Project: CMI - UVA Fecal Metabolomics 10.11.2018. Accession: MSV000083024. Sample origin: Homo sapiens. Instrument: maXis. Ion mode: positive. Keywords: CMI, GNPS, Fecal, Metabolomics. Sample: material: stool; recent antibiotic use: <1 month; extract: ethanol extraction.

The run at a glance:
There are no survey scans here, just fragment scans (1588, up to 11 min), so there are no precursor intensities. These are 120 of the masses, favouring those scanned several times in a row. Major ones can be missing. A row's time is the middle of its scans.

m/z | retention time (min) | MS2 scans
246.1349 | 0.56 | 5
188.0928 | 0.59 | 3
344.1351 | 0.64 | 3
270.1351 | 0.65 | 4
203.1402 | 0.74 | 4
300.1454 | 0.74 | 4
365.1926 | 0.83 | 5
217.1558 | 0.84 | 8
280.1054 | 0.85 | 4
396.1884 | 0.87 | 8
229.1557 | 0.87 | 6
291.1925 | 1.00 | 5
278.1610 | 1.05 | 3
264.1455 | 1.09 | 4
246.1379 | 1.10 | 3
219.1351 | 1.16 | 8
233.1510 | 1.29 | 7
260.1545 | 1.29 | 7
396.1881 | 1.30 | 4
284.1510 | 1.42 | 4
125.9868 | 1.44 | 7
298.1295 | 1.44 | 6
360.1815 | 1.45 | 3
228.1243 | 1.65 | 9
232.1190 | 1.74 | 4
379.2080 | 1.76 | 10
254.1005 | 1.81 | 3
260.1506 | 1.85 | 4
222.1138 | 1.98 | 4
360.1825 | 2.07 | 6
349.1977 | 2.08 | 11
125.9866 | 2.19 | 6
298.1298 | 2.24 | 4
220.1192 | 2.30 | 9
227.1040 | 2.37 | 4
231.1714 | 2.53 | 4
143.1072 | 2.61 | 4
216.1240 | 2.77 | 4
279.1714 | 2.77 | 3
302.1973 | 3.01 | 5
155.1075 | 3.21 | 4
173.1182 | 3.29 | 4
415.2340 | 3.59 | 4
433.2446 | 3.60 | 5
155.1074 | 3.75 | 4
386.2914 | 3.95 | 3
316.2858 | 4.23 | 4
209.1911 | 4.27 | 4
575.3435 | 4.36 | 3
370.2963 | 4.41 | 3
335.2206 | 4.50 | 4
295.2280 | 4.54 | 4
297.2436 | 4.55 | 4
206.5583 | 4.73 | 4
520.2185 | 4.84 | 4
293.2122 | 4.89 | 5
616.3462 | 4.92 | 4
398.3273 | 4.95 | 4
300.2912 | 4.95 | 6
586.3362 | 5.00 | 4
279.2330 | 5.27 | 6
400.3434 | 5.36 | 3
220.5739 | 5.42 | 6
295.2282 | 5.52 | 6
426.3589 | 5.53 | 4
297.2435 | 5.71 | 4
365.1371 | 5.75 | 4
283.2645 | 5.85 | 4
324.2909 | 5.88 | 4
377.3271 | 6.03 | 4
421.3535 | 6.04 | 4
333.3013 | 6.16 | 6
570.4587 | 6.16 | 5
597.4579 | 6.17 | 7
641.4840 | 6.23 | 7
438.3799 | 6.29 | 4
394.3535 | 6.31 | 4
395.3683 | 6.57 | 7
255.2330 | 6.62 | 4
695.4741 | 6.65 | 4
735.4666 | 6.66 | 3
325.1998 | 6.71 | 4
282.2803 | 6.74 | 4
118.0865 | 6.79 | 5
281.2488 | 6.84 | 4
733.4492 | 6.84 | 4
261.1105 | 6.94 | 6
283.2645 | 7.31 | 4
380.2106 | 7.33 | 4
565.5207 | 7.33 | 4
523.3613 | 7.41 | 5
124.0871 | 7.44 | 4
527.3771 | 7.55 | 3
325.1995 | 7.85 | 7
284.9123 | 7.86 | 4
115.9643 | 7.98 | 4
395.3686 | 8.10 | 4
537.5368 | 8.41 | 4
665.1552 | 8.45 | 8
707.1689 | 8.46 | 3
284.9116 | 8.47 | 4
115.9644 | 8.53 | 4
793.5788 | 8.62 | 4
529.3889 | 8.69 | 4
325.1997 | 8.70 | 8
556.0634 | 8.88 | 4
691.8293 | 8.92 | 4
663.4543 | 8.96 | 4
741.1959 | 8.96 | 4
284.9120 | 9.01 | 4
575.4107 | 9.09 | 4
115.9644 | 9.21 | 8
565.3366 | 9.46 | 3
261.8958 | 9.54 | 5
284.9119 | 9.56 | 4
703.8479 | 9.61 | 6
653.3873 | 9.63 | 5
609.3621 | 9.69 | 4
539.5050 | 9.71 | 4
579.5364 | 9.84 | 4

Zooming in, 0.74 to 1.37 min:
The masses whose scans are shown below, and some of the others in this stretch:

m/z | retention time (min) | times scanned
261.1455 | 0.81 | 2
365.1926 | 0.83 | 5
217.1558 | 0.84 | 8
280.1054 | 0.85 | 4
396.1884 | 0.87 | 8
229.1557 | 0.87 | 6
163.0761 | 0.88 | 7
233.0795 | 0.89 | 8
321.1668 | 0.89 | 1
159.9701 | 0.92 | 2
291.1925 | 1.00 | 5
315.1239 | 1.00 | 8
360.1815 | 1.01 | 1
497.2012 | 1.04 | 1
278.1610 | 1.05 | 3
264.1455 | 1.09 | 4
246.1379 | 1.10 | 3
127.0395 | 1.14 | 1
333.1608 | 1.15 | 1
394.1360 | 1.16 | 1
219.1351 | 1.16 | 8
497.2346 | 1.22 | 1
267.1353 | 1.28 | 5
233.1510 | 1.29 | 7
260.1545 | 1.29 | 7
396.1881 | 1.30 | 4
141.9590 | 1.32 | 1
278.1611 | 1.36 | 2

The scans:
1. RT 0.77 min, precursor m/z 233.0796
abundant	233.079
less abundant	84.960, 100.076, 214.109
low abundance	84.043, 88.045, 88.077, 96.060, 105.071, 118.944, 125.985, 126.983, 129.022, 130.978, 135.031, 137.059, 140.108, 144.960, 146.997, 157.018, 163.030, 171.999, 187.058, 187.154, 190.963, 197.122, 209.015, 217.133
Tentative composition C11H14NaO4+. This ion alone may not settle the call. Much of the strong signal is not assigned to this ion.

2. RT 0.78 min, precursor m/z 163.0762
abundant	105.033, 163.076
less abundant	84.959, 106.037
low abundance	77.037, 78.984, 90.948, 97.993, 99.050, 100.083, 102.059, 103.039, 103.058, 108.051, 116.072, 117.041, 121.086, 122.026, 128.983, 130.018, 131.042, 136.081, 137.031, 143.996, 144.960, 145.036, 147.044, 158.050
The ion is C10H11O2+. This scan alone may not settle the call.

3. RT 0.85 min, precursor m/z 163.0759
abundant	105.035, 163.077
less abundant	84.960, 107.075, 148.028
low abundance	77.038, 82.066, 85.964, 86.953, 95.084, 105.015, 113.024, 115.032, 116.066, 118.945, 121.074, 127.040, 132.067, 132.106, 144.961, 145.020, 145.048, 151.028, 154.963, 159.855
Tentative composition C10H11O2+. May be an in-source fragment.

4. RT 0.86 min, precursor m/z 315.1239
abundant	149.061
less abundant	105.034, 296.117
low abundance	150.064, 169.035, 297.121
Ion C18H19O5+, likely [M+H]+ of C18H18O5; structure open. This scan alone may not settle the call. Confidence 0.81.
Structure candidates for C18H18O5 [M+H]+, most likely first:
Diethylene glycol dibenzoate, O=C(OCCOCCOC(=O)c1ccccc1)c1ccccc1, p=35%
other, p=65%

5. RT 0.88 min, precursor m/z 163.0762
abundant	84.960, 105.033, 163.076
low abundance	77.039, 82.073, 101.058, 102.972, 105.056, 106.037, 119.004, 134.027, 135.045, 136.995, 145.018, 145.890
The ion is C10H11O2+. May be an in-source fragment. Confidence 0.99.

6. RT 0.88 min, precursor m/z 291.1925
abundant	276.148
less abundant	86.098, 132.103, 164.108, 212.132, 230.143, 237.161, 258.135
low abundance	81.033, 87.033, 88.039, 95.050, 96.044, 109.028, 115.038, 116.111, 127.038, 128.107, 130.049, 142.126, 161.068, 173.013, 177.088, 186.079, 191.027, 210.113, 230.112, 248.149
Precursor loses 3 H2O to 237.161. The ion is C13H27N2O5+. This scan alone may not settle the call. Much of the strong signal is not assigned to this ion.

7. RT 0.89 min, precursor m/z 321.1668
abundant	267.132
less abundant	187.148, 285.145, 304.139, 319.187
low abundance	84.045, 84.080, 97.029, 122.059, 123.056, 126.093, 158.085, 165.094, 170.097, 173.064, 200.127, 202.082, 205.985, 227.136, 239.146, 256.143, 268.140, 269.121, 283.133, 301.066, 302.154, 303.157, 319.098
Precursor loses H2O to 303.157, 2 H2O to 285.145. Tentative composition C13H25N2O7+. Confidence 0.52.

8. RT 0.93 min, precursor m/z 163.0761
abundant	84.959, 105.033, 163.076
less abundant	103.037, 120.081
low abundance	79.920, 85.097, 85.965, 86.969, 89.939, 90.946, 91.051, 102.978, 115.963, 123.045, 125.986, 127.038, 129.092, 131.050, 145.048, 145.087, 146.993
By mass alone: 123.045 C7H7O2+.

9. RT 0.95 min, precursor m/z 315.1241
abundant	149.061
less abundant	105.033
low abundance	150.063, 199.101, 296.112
Ion C18H19O5+, likely [M+H]+ of C18H18O5; structure open. This scan alone may not settle the call. Confidence 0.81.
Structure candidates for C18H18O5 [M+H]+, most likely first:
Diethylene glycol dibenzoate, O=C(OCCOCCOC(=O)c1ccccc1)c1ccccc1, p=35%
other, p=65%

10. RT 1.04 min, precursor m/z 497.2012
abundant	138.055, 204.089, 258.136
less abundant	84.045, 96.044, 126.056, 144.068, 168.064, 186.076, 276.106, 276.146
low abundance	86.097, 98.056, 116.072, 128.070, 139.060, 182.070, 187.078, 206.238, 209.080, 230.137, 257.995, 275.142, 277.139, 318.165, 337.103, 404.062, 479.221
Tentative composition C19H33N2O13+. Confidence 0.59. Likely class: Organooxygen compounds.

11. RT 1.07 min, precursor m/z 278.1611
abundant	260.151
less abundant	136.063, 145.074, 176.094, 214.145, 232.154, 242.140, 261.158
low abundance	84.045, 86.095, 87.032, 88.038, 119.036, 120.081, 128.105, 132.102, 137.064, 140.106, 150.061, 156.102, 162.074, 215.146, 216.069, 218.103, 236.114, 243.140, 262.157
Ion C12H24NO6+, likely [M+H]+ of C12H23NO6; structure open. Confidence 0.94.

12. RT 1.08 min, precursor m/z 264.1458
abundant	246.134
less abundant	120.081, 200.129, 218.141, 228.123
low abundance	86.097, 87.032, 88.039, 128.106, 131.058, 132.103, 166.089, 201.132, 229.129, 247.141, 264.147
Ion C11H22NO6+, likely [M+H]+ of C11H21NO6; structure open. Confidence 0.96. Likely class: Carboxylic acids and derivatives.
Structure candidates for C11H21NO6 [M+H]+, most likely first:
CC(C)CC(NCC(=O)C(O)C(O)CO)C(=O)O, p=19%
CC(C)CC(NCC1(O)OCC(O)C1O)C(=O)O (in silico), p=11%
CCC(C)C(NCC(=O)C(O)C(O)CO)C(=O)O, p=4%
other, p=66%

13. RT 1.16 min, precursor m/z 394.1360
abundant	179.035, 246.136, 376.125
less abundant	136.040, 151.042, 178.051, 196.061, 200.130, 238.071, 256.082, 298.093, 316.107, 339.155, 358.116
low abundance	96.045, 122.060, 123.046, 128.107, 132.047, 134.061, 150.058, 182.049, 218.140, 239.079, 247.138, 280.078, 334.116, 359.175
Precursor loses H2O to 376.125, C2H4O2 to 334.116. Tentatively CC(=O)NC1C(O)CC(O)(C(=O)O)OC1C(OC(C)=O)C(O)COC(C)=O or a related isomer (C15H23NO11, [M+H]+). This scan alone may not settle the call. Confidence 0.51.
Structure candidates for C15H23NO11 [M+H]+, most likely first:
CC(=O)NC1C(O)CC(O)(C(=O)O)OC1C(OC(C)=O)C(O)COC(C)=O, p=33%
CC(=O)NC1C(O)CC(O)(C(=O)O)OC1C(O)C(COC(C)=O)OC(C)=O, p=13%
CC(=O)NC(C(O)CC(=O)C(=O)O)C(O)C(OC(C)=O)C(O)COC(C)=O, p=5%
CC(=O)NC(C(O)CC(=O)C(=O)O)C(O)C(O)C(COC(C)=O)OC(C)=O, p=3%
other, p=46%

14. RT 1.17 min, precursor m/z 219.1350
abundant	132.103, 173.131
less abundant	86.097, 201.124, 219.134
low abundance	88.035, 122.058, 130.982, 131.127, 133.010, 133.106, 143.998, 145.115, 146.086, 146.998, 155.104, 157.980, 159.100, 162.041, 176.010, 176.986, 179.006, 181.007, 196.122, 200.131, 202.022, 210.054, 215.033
Ion C9H19N2O4+, likely [M+H]+ of C9H18N2O4; structure open. Confidence 0.91. Likely class: Carboxylic acids and derivatives.
Structure candidates for C9H18N2O4 [M+H]+, most likely first:
Serylleucine, CC(C)CC(NC(=O)C(N)CO)C(=O)O, p=15%
CC(C)CC(NC(=O)C(O)CN)C(=O)O, p=7%
other, p=78%

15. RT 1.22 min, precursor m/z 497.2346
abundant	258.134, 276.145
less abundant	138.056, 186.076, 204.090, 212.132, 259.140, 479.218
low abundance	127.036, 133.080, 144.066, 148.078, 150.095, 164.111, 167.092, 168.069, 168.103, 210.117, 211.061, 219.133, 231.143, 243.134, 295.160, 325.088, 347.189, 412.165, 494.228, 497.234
By mass alone: 168.103 C9H14NO2+, 144.066 C6H10NO3+.

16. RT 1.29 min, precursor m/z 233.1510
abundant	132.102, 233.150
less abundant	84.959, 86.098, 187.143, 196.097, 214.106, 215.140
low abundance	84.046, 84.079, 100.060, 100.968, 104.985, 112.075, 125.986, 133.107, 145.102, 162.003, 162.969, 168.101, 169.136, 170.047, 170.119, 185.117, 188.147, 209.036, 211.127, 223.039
Precursor loses H2O to 215.140. Tentative composition C10H21N2O4+.

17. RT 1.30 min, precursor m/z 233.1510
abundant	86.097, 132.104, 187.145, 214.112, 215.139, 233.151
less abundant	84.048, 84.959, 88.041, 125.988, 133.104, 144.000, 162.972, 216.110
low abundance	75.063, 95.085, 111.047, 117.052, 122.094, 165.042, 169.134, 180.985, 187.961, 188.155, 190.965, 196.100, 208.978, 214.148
Precursor loses H2O to 215.139, CH2O2 to 187.145. The ion is C10H21N2O4+.

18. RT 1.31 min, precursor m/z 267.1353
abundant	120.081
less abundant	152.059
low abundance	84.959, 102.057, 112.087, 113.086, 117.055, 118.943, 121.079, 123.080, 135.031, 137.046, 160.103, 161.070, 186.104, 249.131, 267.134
Ion C13H19N2O4+, likely [M+H]+ of C13H18N2O4; structure open. This scan alone may not settle the call. Confidence 0.80.

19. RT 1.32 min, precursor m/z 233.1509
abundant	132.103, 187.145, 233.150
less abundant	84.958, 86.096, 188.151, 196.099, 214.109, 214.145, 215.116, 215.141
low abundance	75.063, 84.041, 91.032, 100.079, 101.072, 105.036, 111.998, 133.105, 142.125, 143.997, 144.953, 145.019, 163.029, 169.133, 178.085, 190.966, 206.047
Precursor loses H2O to 215.141, CH2O2 to 187.145. Tentative composition C10H21N2O4+. Confidence 0.83. Likely class: Carboxylic acids and derivatives.
Structure candidates for C10H20N2O4 [M+H]+, most likely first:
Threonylleucine, CC(C)CC(NC(=O)C(N)C(C)O)C(=O)O, p=7%
2-[(3-amino-2-hydroxybutanoyl)amino]-4-methylpentanoic acid, CC(C)CC(NC(=O)C(O)C(C)N)C(=O)O, p=6%
other, p=87%

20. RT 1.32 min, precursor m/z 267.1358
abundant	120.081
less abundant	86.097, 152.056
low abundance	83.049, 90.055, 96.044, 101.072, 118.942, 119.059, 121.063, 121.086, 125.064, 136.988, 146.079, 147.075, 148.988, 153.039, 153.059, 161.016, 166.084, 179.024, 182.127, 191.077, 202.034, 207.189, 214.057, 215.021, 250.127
Tentative composition C13H19N2O4+. This scan alone may not settle the call. Confidence 0.60.

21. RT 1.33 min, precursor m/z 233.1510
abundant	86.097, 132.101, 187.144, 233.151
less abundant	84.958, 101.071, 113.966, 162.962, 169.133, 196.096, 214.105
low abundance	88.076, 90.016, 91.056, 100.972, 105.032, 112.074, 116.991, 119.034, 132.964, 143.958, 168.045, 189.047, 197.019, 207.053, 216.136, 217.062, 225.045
Ion C10H21N2O4+, likely [M+H]+ of C10H20N2O4; structure open.

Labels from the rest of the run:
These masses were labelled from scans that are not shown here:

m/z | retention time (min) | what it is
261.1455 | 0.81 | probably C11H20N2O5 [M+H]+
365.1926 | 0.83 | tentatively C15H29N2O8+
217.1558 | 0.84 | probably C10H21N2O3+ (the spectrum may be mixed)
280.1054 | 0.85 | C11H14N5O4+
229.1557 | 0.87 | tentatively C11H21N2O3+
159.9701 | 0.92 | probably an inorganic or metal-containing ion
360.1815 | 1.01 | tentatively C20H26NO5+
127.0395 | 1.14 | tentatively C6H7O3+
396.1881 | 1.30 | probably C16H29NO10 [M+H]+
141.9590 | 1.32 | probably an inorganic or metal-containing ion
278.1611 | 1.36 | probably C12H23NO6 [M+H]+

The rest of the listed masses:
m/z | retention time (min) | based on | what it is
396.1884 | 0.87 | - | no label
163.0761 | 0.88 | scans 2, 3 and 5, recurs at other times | probably C10H11O2+ (perhaps background, or a peak's tail)
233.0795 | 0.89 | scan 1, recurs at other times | tentatively C11H14NaO4+ (the spectrum may be mixed) (perhaps background, or a peak's tail)
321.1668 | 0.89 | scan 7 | tentatively C13H25N2O7+
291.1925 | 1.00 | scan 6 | probably C13H27N2O5+ (the spectrum may be mixed)
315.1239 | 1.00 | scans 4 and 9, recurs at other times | probably C18H18O5 [M+H]+ (perhaps background, or a peak's tail)
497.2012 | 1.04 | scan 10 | tentatively C19H33N2O13+
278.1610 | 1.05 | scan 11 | probably C12H23NO6 [M+H]+
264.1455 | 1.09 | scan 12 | probably C11H21NO6 [M+H]+
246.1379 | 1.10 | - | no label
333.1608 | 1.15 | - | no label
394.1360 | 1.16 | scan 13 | tentatively CC(=O)NC1C(O)CC(O)(C(=O)O)OC1C(OC(C)=O)C(O)COC(C)=O or an isomer, C15H23NO11 [M+H]+
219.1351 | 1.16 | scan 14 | probably C9H18N2O4 [M+H]+
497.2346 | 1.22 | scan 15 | no label
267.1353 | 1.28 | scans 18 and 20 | probably C13H18N2O4 [M+H]+
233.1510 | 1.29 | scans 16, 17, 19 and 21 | probably C10H20N2O4 [M+H]+
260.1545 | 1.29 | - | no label